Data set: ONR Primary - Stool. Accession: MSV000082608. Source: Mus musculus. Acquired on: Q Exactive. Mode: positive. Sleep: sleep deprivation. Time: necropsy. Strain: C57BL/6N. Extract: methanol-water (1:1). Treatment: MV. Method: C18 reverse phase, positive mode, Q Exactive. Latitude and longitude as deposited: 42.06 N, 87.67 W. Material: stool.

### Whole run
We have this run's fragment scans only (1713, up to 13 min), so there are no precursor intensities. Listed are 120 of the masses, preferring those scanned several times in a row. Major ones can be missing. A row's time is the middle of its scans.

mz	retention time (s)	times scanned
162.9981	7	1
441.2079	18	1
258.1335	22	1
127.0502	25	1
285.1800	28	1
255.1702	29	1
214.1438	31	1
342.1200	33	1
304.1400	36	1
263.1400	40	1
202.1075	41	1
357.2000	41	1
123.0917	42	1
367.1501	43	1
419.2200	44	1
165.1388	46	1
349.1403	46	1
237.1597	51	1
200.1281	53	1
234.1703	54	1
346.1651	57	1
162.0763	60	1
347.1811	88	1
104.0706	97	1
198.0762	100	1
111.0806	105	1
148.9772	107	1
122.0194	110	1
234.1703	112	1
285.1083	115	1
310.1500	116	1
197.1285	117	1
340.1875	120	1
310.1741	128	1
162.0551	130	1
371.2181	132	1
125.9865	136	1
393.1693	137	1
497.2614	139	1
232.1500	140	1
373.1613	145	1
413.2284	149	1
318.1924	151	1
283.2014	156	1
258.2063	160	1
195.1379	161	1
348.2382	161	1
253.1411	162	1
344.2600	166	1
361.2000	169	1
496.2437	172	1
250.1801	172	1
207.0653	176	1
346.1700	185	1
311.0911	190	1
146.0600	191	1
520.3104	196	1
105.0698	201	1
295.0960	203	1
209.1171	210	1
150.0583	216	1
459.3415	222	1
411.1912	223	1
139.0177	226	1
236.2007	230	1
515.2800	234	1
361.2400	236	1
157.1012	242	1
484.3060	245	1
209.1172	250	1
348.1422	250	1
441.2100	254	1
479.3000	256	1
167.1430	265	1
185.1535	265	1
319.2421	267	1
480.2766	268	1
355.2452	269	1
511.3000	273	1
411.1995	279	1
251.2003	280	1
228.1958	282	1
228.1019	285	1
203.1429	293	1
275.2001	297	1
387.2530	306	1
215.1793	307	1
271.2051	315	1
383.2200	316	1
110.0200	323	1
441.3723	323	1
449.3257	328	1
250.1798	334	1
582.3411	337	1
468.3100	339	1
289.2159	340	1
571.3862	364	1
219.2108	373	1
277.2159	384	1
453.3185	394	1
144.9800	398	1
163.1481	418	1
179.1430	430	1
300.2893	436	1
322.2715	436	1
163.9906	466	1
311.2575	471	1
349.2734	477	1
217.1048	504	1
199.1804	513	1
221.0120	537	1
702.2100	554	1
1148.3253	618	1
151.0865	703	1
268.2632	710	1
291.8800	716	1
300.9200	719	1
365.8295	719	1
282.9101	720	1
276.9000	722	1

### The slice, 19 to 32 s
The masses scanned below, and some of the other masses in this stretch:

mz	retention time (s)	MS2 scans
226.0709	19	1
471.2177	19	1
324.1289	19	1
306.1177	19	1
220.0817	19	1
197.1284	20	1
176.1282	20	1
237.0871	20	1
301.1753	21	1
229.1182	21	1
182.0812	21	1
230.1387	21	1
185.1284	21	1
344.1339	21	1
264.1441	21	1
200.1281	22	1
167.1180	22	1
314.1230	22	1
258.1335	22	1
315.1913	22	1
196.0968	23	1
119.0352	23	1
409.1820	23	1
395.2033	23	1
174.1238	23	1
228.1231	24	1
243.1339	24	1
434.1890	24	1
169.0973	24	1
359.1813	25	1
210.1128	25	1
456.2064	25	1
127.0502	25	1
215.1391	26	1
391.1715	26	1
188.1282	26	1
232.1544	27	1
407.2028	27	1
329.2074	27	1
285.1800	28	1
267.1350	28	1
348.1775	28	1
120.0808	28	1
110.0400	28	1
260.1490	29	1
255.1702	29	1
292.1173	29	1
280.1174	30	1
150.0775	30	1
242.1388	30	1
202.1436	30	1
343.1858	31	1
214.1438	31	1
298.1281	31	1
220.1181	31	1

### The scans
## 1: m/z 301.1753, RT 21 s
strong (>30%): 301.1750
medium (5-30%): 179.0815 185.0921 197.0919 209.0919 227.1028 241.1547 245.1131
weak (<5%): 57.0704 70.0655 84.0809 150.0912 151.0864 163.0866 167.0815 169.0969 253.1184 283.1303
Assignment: Neutral losses: C4H8 to 245.1131, C2H4O2 to 241.1547. Candidate ion formulas, none certain: C14H25N2O5+ 0.87. If right, neutral C14H24N2O5, [M+H]+. Under C14H25N2O5+: peaks explained: 253.1184 C12H17N2O4+, 245.1131 C10H17N2O5+, 241.1547 C12H21N2O3+, 227.1028 C10H15N2O4+, 197.0919 C9H13N2O3+, 185.0921 C8H13N2O3+, 169.0969 C8H13N2O2+, 167.0815 C8H11N2O2+, 163.0866 C9H11N2O+, 151.0864 C8H11N2O+, 150.0912 C9H12NO+, 84.0809 C5H10N+, 70.0655 C4H8N+, 57.0704 C4H9+.

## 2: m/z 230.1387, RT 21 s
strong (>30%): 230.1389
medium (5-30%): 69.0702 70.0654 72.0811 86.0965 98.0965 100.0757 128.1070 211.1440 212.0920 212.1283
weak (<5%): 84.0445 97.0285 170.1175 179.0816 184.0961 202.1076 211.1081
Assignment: The ion is C11H20NO4+.
Peak assignments:
m/z 69.0702 C5H9+
m/z 70.0654 C4H8N+
m/z 72.0811 C4H10N+
m/z 84.0445 C4H6NO+
m/z 86.0965 C5H12N+
m/z 97.0285 C5H5O2+
m/z 98.0965 C6H12N+
m/z 100.0757 C5H10NO+
m/z 128.1070 C7H14NO+
m/z 170.1175 C9H16NO2+ (loss of C2H4O2)
m/z 184.0961 C9H14NO3+ (loss of C2H6O)
m/z 202.1076 C9H16NO4+ (loss of C2H4)
m/z 212.1283 C11H18NO3+ (loss of H2O)
m/z 230.1389 C11H20NO4+ (precursor)

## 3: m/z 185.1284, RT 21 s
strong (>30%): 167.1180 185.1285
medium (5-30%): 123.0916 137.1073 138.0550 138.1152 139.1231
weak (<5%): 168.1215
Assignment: The ion is C9H17N2O2+.
Peak assignments:
m/z 123.0916 C7H11N2+ (loss of C2H6O2)
m/z 137.1073 C8H13N2+ (loss of CH4O2)
m/z 139.1231 C8H15N2+ (loss of CH2O2)
m/z 167.1180 C9H15N2O+ (loss of H2O)
m/z 185.1285 C9H17N2O2+ (precursor)

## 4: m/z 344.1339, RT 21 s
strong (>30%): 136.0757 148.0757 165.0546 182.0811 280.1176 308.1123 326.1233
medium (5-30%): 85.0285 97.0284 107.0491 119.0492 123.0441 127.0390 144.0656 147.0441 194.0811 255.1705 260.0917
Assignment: Likely formula C15H21NO8 ([M+H]+, ion C15H22NO8+).
Ranked candidates for C15H21NO8 [M+H]+:
0.18 N-(1-deoxy-fructopyranos-1-yl)-tyrosine betaine, O=C(O)C(Cc1ccc(O)cc1)NCC1(O)OCC(O)C(O)C1O
0.17 N-Fructosyl tyrosine, O=C(O)C(Cc1ccc(O)cc1)NCC1(O)OC(CO)C(O)C1O
0.03 O=C(O)C(Cc1ccc(O)cc1)NCC(=O)C(O)C(O)C(O)CO
0.62 not listed
Peak assignments:
m/z 85.0285 C4H5O2+
m/z 97.0284 C5H5O2+
m/z 107.0491 C7H7O+
m/z 119.0492 C8H7O+
m/z 123.0441 C7H7O2+
m/z 127.0390 C6H7O3+
m/z 136.0757 C8H10NO+
m/z 144.0656 C6H10NO3+
m/z 147.0441 C9H7O2+
m/z 148.0757 C9H10NO+
m/z 165.0546 C9H9O3+
m/z 182.0811 C9H12NO3+
m/z 194.0811 C10H12NO3+
m/z 260.0917 C14H14NO4+
m/z 280.1176 C14H18NO5+ (loss of CH2O2 + H2O)
m/z 308.1123 C15H18NO6+ (loss of 2 H2O)
m/z 326.1233 C15H20NO7+ (loss of H2O)

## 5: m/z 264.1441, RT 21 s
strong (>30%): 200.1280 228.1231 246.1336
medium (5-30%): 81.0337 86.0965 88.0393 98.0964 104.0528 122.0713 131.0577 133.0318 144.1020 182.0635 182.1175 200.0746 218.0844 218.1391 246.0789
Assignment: Likely formula C11H21NO6 ([M+H]+, ion C11H22NO6+).
Ranked candidates for C11H21NO6 [M+H]+:
0.19 CC(C)CC(NCC(=O)C(O)C(O)CO)C(=O)O
0.06 CC(C)CC(NCC1(O)OCC(O)C1O)C(=O)O (in silico)
0.75 not listed
Peak assignments:
m/z 81.0337 C5H5O+
m/z 86.0965 C5H12N+
m/z 88.0393 C3H6NO2+
m/z 98.0964 C6H12N+
m/z 144.1020 C7H14NO2+
m/z 182.1175 C10H16NO2+
m/z 200.1280 C10H18NO3+ (loss of CH2O2 + H2O)
m/z 218.1391 C10H20NO4+ (loss of CH2O2)
m/z 228.1231 C11H18NO4+ (loss of 2 H2O)
m/z 246.1336 C11H20NO5+ (loss of H2O)

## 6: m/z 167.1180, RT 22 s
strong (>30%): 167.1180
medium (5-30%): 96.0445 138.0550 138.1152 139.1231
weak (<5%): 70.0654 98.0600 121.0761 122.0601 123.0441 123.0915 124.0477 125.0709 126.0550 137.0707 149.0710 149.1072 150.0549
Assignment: Likely formula C9H14N2O ([M+H]+, ion C9H15N2O+).
Peak assignments:
m/z 70.0654 C4H8N+ (loss of C5H7NO)
m/z 96.0445 C5H6NO+ (loss of C4H9N)
m/z 98.0600 C5H8NO+ (loss of C4H7N)
m/z 121.0761 C7H9N2+ (loss of C2H6O)
m/z 122.0601 C7H8NO+ (loss of C2H7N)
m/z 123.0915 C7H11N2+ (loss of C2H4O)
m/z 125.0709 C6H9N2O+ (loss of C3H6)
m/z 137.0707 C7H9N2O+ (loss of C2H6)
m/z 139.1231 C8H15N2+ (loss of CO)
m/z 149.1072 C9H13N2+ (loss of H2O)
m/z 167.1180 C9H15N2O+ (precursor)

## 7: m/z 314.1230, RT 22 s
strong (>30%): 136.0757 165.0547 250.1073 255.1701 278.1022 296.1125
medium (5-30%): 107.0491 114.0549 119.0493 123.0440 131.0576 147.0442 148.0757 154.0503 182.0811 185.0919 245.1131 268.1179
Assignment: Likely formula C14H19NO7 ([M+H]+, ion C14H20NO7+).
Ranked candidates for C14H19NO7 [M+H]+:
0.13 O=C(O)C(Cc1ccc(O)cc1)NCC1(O)OCC(O)C1O (in silico)
0.06 O=C(O)C(Cc1ccc(O)cc1)NCC(=O)C(O)C(O)CO (in silico)
0.81 not listed
Peak assignments:
m/z 107.0491 C7H7O+
m/z 114.0549 C5H8NO2+
m/z 119.0493 C8H7O+
m/z 123.0440 C7H7O2+
m/z 136.0757 C8H10NO+
m/z 147.0442 C9H7O2+
m/z 148.0757 C9H10NO+
m/z 154.0503 C7H8NO3+
m/z 165.0547 C9H9O3+
m/z 182.0811 C9H12NO3+
m/z 250.1073 C13H16NO4+ (loss of CH2O2 + H2O)
m/z 268.1179 C13H18NO5+ (loss of CH2O2)
m/z 278.1022 C14H16NO5+ (loss of 2 H2O)
m/z 296.1125 C14H18NO6+ (loss of H2O)

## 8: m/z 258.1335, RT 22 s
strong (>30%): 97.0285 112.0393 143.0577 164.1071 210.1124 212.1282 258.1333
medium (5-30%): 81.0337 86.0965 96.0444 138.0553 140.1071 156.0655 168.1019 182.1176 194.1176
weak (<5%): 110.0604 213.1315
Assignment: The ion is C12H20NO5+.
Peak assignments:
m/z 81.0337 C5H5O+
m/z 86.0965 C5H12N+
m/z 96.0444 C5H6NO+
m/z 97.0285 C5H5O2+
m/z 110.0604 C6H8NO+
m/z 112.0393 C5H6NO2+
m/z 138.0553 C7H8NO2+
m/z 140.1071 C8H14NO+
m/z 156.0655 C7H10NO3+
m/z 164.1071 C10H14NO+ (loss of C2H6O4)
m/z 168.1019 C9H14NO2+ (loss of C3H6O3)
m/z 182.1176 C10H16NO2+ (loss of C2H4O3)
m/z 194.1176 C11H16NO2+ (loss of CH2O2 + H2O)
m/z 210.1124 C11H16NO3+ (loss of CH4O2)
m/z 212.1282 C11H18NO3+ (loss of CH2O2)
m/z 258.1333 C12H20NO5+ (precursor)

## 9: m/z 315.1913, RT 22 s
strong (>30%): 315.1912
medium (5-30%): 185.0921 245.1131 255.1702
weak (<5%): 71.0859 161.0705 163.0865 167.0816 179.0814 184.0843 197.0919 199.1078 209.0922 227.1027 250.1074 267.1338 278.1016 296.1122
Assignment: Neutral losses: C2H4O2 to 255.1702. Candidate ion formulas, none certain: C15H27N2O5+ 0.85. If right, neutral C15H26N2O5, [M+H]+. Under C15H27N2O5+: fragments: 267.1338 C13H19N2O4+, 255.1702 C13H23N2O3+, 245.1131 C10H17N2O5+, 227.1027 C10H15N2O4+, 199.1078 C9H15N2O3+, 197.0919 C9H13N2O3+, 185.0921 C8H13N2O3+, 167.0816 C8H11N2O2+, 163.0865 C9H11N2O+, 161.0705 C9H9N2O+, 71.0859 C5H11+.

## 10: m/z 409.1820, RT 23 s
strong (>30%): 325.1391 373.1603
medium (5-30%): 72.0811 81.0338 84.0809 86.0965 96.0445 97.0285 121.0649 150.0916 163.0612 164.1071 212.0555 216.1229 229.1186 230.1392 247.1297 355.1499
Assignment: Likely formula C16H28N2O10 ([M+H]+, ion C16H29N2O10+).
Ranked candidates for C16H28N2O10 [M+H]+:
0.35 N-(1-deoxyfructos-1-yl)-isoleucyl-aspartate, CCC(C)C(NCC1(O)OCC(O)C(O)C1O)C(=O)NC(CC(=O)O)C(=O)O
0.05 N-(1-deoxyfructos-1-yl)-valyl-glutamate, CC(C)C(NCC1(O)OCC(O)C(O)C1O)C(=O)NC(CCC(=O)O)C(=O)O
0.04 CC(C)CC(NCC(=O)C(O)C(O)C(O)CO)C(=O)NC(CC(=O)O)C(=O)O (in silico)
0.56 not listed
Peak assignments:
m/z 72.0811 C4H10N+
m/z 81.0338 C5H5O+
m/z 84.0809 C5H10N+
m/z 86.0965 C5H12N+
m/z 96.0445 C5H6NO+
m/z 97.0285 C5H5O2+
m/z 121.0649 C8H9O+
m/z 150.0916 C9H12NO+
m/z 164.1071 C10H14NO+
m/z 212.0555 C9H10NO5+
m/z 216.1229 C10H18NO4+
m/z 229.1186 C10H17N2O4+
m/z 230.1392 C11H20NO4+
m/z 247.1297 C10H19N2O5+
m/z 325.1391 C15H21N2O6+
m/z 355.1499 C16H23N2O7+ (loss of 3 H2O)
m/z 373.1603 C16H25N2O8+ (loss of 2 H2O)

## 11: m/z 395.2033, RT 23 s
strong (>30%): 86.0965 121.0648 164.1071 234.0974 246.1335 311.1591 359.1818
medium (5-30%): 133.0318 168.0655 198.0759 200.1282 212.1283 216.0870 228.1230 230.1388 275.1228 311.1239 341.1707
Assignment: Tentative composition C16H31N2O9+.
Peak assignments:
m/z 86.0965 C5H12N+
m/z 121.0648 C8H9O+
m/z 164.1071 C10H14NO+
m/z 168.0655 C8H10NO3+
m/z 198.0759 C9H12NO4+
m/z 200.1282 C10H18NO3+
m/z 212.1283 C11H18NO3+
m/z 216.0870 C9H14NO5+
m/z 228.1230 C11H18NO4+
m/z 230.1388 C11H20NO4+
m/z 234.0974 C9H16NO6+
m/z 246.1335 C11H20NO5+
m/z 275.1228 C11H19N2O6+
m/z 311.1239 C14H19N2O6+
m/z 311.1591 C15H23N2O5+
m/z 341.1707 C16H25N2O6+ (loss of 3 H2O)
m/z 359.1818 C16H27N2O7+ (loss of 2 H2O)

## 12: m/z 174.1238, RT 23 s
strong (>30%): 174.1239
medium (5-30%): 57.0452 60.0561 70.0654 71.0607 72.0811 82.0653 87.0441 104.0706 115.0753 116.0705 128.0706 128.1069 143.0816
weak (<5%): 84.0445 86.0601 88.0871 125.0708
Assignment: Likely formula C7H15N3O2 ([M+H]+, ion C7H16N3O2+).
Ranked candidates for C7H15N3O2 [M+H]+:
0.22 CN=C(NC)NCCCC(=O)O (in silico)
0.78 not listed
Peak assignments:
m/z 57.0452 C2H5N2+
m/z 70.0654 C4H8N+
m/z 71.0607 C3H7N2+
m/z 72.0811 C4H10N+
m/z 82.0653 C5H8N+ (loss of C2H8N2O2)
m/z 84.0445 C4H6NO+ (loss of C3H10N2O)
m/z 86.0601 C4H8NO+ (loss of C3H8N2O)
m/z 87.0441 C4H7O2+ (loss of C3H9N3)
m/z 88.0871 C3H10N3+ (loss of C4H6O2)
m/z 104.0706 C4H10NO2+ (loss of C3H6N2)
m/z 115.0753 C6H11O2+ (loss of CH5N3)
m/z 116.0705 C5H10NO2+ (loss of C2H6N2)
m/z 125.0708 C6H9N2O+
m/z 128.0706 C6H10NO2+ (loss of CH6N2)
m/z 143.0816 C6H11N2O2+ (loss of CH5N)
m/z 174.1239 C7H16N3O2+ (precursor)

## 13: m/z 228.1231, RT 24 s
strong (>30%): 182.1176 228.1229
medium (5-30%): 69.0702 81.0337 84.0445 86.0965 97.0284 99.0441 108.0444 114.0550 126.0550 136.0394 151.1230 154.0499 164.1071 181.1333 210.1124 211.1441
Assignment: Elutes with scan 5, and the two masses fit one molecule, C11H21NO6, as [M+H]+ there and [M+H-2H2O]+ here. That would make the ion C11H18NO4+.
Peak assignments:
m/z 69.0702 C5H9+
m/z 81.0337 C5H5O+
m/z 84.0445 C4H6NO+
m/z 86.0965 C5H12N+
m/z 97.0284 C5H5O2+
m/z 99.0441 C5H7O2+
m/z 108.0444 C6H6NO+
m/z 114.0550 C5H8NO2+
m/z 126.0550 C6H8NO2+
m/z 154.0499 C7H8NO3+ (loss of C4H10O)
m/z 164.1071 C10H14NO+ (loss of CH2O2 + H2O)
m/z 182.1176 C10H16NO2+ (loss of CH2O2)
m/z 210.1124 C11H16NO3+ (loss of H2O)
m/z 228.1229 C11H18NO4+ (precursor)

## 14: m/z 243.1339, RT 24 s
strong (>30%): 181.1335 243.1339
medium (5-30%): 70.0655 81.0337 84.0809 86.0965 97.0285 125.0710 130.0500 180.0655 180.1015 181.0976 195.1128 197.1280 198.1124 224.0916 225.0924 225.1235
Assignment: The ion is C11H19N2O4+.
Peak assignments:
m/z 70.0655 C4H8N+
m/z 81.0337 C5H5O+
m/z 84.0809 C5H10N+
m/z 86.0965 C5H12N+
m/z 97.0285 C5H5O2+
m/z 125.0710 C6H9N2O+
m/z 130.0500 C5H8NO3+
m/z 180.0655 C9H10NO3+
m/z 180.1015 C10H14NO2+ (loss of CH5NO2)
m/z 181.0976 C9H13N2O2+ (loss of C2H6O2)
m/z 181.1335 C10H17N2O+ (loss of CH2O3)
m/z 195.1128 C10H15N2O2+ (loss of CH4O2)
m/z 197.1280 C10H17N2O2+ (loss of CH2O2)
m/z 198.1124 C10H16NO3+ (loss of CH3NO)
m/z 225.1235 C11H17N2O3+ (loss of H2O)
m/z 243.1339 C11H19N2O4+ (precursor)

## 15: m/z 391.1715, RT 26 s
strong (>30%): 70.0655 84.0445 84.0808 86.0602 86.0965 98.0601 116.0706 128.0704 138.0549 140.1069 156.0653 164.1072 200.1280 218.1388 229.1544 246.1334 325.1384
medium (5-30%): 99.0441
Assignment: Appears at about the same time as scan 10, and the two masses fit one molecule, C16H28N2O10, as [M+H]+ there and [M+H-H2O]+ here. From this scan alone: Candidate ion formulas, none certain: C16H27N2O9+ 0.80; C17H31N2O4S2+ 0.10. If right, neutral C16H26N2O9, [M+H]+. Under C16H27N2O9+: fragment formulas: 325.1384 C15H21N2O6+, 246.1334 C11H20NO5+, 229.1544 C11H21N2O3+, 218.1388 C10H20NO4+, 200.1280 C10H18NO3+, 164.1072 C10H14NO+, 156.0653 C7H10NO3+, 140.1069 C8H14NO+, 138.0549 C7H8NO2+, 128.0704 C6H10NO2+, 116.0706 C5H10NO2+, 99.0441 C5H7O2+, 98.0601 C5H8NO+, 86.0965 C5H12N+, 86.0602 C4H8NO+, 84.0808 C5H10N+, 84.0445 C4H6NO+, 70.0655 C4H8N+.

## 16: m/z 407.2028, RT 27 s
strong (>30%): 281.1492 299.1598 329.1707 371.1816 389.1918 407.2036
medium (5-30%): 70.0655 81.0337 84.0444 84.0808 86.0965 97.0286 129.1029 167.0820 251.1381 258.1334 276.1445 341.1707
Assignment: Tentative composition C17H31N2O9+.
Peak assignments:
m/z 70.0655 C4H8N+
m/z 81.0337 C5H5O+
m/z 84.0444 C4H6NO+
m/z 84.0808 C5H10N+
m/z 86.0965 C5H12N+
m/z 97.0286 C5H5O2+
m/z 129.1029 C6H13N2O+
m/z 167.0820 C8H11N2O2+
m/z 258.1334 C12H20NO5+
m/z 276.1445 C12H22NO6+
m/z 281.1492 C14H21N2O4+
m/z 299.1598 C14H23N2O5+
m/z 329.1707 C15H25N2O6+ (loss of C2H6O3)
m/z 341.1707 C16H25N2O6+
m/z 371.1816 C17H27N2O7+ (loss of 2 H2O)
m/z 389.1918 C17H29N2O8+ (loss of H2O)
m/z 407.2036 C17H31N2O9+ (precursor)

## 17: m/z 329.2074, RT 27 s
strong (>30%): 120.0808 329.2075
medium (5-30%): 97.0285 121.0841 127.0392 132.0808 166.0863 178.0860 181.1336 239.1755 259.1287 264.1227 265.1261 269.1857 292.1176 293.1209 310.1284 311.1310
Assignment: Tentative composition C16H29N2O5+. Another ion of the same compound would help confirm this.
Peak assignments:
m/z 97.0285 C5H5O2+
m/z 120.0808 C8H10N+
m/z 127.0392 C6H7O3+
m/z 132.0808 C9H10N+
m/z 166.0863 C9H12NO2+
m/z 178.0860 C10H12NO2+
m/z 181.1336 C10H17N2O+
m/z 239.1755 C13H23N2O2+ (loss of C3H6O3)
m/z 259.1287 C11H19N2O5+ (loss of C5H10)
m/z 269.1857 C14H25N2O3+ (loss of C2H4O2)
m/z 329.2075 C16H29N2O5+ (precursor)

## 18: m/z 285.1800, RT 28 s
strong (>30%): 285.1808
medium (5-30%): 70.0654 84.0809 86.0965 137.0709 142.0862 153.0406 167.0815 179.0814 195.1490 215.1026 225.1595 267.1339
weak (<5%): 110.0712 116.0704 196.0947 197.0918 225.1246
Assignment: Neutral losses: C2H4O2 to 225.1595. Small ions: 167.0815 C8H11N2O2+, 142.0862 C7H12NO2+, 137.0709 C7H9N2O+, 116.0704 C5H10NO2+, 110.0712 C5H8N3+, 86.0965 C5H12N+, 84.0809 C5H10N+, 70.0654 C4H8N+.

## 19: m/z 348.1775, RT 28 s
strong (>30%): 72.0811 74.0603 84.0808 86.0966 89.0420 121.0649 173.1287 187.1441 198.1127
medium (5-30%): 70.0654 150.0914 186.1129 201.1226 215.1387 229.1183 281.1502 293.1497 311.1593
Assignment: Likely formula C14H25N3O7 ([M+H]+, ion C14H26N3O7+). A better scan would help confirm this.
Ranked candidates for C14H25N3O7 [M+H]+:
0.12 Leu-Ser-Glu, CC(C)CC(N)C(=O)NC(CO)C(=O)NC(CCC(=O)O)C(=O)O
0.88 not listed
Peak assignments:
m/z 70.0654 C4H8N+
m/z 72.0811 C4H10N+
m/z 74.0603 C3H8NO+
m/z 84.0808 C5H10N+
m/z 86.0966 C5H12N+
m/z 121.0649 C8H9O+
m/z 150.0914 C9H12NO+
m/z 173.1287 C8H17N2O2+
m/z 186.1129 C9H16NO3+
m/z 187.1441 C9H19N2O2+
m/z 198.1127 C10H16NO3+
m/z 201.1226 C9H17N2O3+
m/z 215.1387 C10H19N2O3+
m/z 229.1183 C10H17N2O4+

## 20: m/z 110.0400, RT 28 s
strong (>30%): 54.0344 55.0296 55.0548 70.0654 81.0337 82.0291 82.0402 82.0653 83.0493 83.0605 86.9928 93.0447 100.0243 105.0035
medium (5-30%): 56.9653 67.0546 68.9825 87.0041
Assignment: Unassigned.

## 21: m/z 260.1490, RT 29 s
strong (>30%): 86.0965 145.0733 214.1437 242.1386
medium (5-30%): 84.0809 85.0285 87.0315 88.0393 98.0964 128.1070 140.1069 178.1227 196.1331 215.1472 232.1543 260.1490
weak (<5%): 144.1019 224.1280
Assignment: The ion is C12H22NO5+.
Peak assignments:
m/z 84.0809 C5H10N+
m/z 85.0285 C4H5O2+
m/z 86.0965 C5H12N+
m/z 88.0393 C3H6NO2+
m/z 98.0964 C6H12N+
m/z 128.1070 C7H14NO+
m/z 140.1069 C8H14NO+
m/z 144.1019 C7H14NO2+
m/z 178.1227 C11H16NO+
m/z 196.1331 C11H18NO2+ (loss of CH2O2 + H2O)
m/z 214.1437 C11H20NO3+ (loss of CH2O2)
m/z 224.1280 C12H18NO3+ (loss of 2 H2O)
m/z 232.1543 C11H22NO4+ (loss of CO)
m/z 242.1386 C12H20NO4+ (loss of H2O)
m/z 260.1490 C12H22NO5+ (precursor)

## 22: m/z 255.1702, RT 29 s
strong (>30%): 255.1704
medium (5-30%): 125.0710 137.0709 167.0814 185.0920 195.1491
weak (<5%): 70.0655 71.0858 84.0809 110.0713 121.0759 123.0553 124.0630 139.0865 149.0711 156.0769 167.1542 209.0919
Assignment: The ion is C13H23N2O3+.
Peak assignments:
m/z 70.0655 C4H8N+
m/z 71.0858 C5H11+
m/z 84.0809 C5H10N+
m/z 121.0759 C7H9N2+
m/z 123.0553 C6H7N2O+
m/z 125.0710 C6H9N2O+
m/z 137.0709 C7H9N2O+
m/z 139.0865 C7H11N2O+
m/z 167.0814 C8H11N2O2+ (loss of C5H12O)
m/z 167.1542 C10H19N2+ (loss of C3H4O3)
m/z 185.0920 C8H13N2O3+ (loss of C5H10)
m/z 195.1491 C11H19N2O+ (loss of C2H4O2)
m/z 255.1704 C13H23N2O3+ (precursor)

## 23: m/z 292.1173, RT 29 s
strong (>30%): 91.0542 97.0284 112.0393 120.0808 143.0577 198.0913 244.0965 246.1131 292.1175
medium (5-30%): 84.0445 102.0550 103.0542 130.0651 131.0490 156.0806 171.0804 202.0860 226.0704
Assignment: Tentative composition C15H18NO5+.
Peak assignments:
m/z 84.0445 C4H6NO+
m/z 91.0542 C7H7+
m/z 97.0284 C5H5O2+
m/z 102.0550 C4H8NO2+
m/z 103.0542 C8H7+
m/z 112.0393 C5H6NO2+
m/z 120.0808 C8H10N+
m/z 130.0651 C9H8N+
m/z 131.0490 C9H7O+
m/z 156.0806 C11H10N+
m/z 171.0804 C12H11O+
m/z 198.0913 C13H12NO+ (loss of C2H6O4)
m/z 202.0860 C12H12NO2+ (loss of C3H6O3)
m/z 226.0704 C10H12NO5+ (loss of C5H6)
m/z 244.0965 C14H14NO3+ (loss of CH4O2)
m/z 246.1131 C14H16NO3+ (loss of CH2O2)
m/z 292.1175 C15H18NO5+ (precursor)

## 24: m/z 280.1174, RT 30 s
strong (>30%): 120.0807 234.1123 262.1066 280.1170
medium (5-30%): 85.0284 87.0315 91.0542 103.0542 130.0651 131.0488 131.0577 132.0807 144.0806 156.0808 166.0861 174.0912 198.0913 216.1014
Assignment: The ion is C14H18NO5+.
Peak assignments:
m/z 85.0284 C4H5O2+
m/z 91.0542 C7H7+
m/z 103.0542 C8H7+
m/z 120.0807 C8H10N+
m/z 130.0651 C9H8N+
m/z 131.0488 C9H7O+
m/z 132.0807 C9H10N+
m/z 144.0806 C10H10N+
m/z 156.0808 C11H10N+
m/z 166.0861 C9H12NO2+
m/z 174.0912 C11H12NO+
m/z 198.0913 C13H12NO+
m/z 216.1014 C13H14NO2+ (loss of CH2O2 + H2O)
m/z 234.1123 C13H16NO3+ (loss of CH2O2)
m/z 262.1066 C14H16NO4+ (loss of H2O)
m/z 280.1170 C14H18NO5+ (precursor)

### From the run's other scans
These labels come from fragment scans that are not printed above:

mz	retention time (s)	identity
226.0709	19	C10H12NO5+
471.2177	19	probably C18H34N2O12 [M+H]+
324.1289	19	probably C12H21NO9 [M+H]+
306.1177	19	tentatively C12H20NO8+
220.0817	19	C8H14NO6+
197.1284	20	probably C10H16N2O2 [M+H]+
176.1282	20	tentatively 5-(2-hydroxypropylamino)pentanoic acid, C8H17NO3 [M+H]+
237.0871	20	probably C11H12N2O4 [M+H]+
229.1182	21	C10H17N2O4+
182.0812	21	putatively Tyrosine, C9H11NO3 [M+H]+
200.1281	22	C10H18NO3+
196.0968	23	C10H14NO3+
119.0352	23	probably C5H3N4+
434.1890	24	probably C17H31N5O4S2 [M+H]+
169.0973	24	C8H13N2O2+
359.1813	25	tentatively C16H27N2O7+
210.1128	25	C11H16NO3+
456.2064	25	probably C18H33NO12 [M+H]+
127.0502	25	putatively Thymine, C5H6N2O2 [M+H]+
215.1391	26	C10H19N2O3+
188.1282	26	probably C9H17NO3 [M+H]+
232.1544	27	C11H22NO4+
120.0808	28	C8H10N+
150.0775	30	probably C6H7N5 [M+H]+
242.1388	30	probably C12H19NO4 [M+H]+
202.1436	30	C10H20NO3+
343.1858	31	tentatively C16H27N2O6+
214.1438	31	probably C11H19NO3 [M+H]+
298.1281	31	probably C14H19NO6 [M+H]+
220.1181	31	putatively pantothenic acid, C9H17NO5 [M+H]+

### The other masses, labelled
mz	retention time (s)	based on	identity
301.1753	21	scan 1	unassigned
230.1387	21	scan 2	C11H20NO4+
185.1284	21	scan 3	C9H17N2O2+
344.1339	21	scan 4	probably C15H21NO8 [M+H]+
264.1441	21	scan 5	probably C11H21NO6 [M+H]+
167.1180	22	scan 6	probably C9H14N2O [M+H]+
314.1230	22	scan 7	probably C14H19NO7 [M+H]+
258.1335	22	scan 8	C12H20NO5+
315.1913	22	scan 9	unassigned
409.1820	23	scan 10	probably C16H28N2O10 [M+H]+
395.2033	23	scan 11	tentatively C16H31N2O9+
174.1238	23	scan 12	probably C7H15N3O2 [M+H]+
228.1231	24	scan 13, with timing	probably [M+H-2H2O]+ of the molecule that gives 264.1441 (C11H21NO6)
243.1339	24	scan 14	C11H19N2O4+
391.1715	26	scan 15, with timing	probably [M+H-H2O]+ of the molecule that gives 409.1820 (C16H28N2O10)
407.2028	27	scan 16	tentatively C17H31N2O9+
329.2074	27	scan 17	tentatively C16H29N2O5+
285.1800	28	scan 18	unassigned
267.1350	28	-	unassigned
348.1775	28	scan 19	probably C14H25N3O7 [M+H]+
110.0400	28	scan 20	unassigned
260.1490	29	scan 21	C12H22NO5+
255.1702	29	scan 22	C13H23N2O3+
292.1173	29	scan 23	tentatively C15H18NO5+
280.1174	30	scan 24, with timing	probably [M+H-H2O]+ of the molecule that gives 298.1281 (C14H19NO6)

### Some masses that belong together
- At 21 s, 2 masses probably come from one molecule, C11H21NO6: 264.1441 [M+H]+ and 228.1231 [M+H-2H2O]+.
- At 23 s, 2 masses probably come from one molecule, C16H28N2O10: 409.1820 [M+H]+ and 391.1715 [M+H-H2O]+.
- At 31 s, 2 masses probably come from one molecule, C14H19NO6: 298.1281 [M+H]+ and 280.1174 [M+H-H2O]+.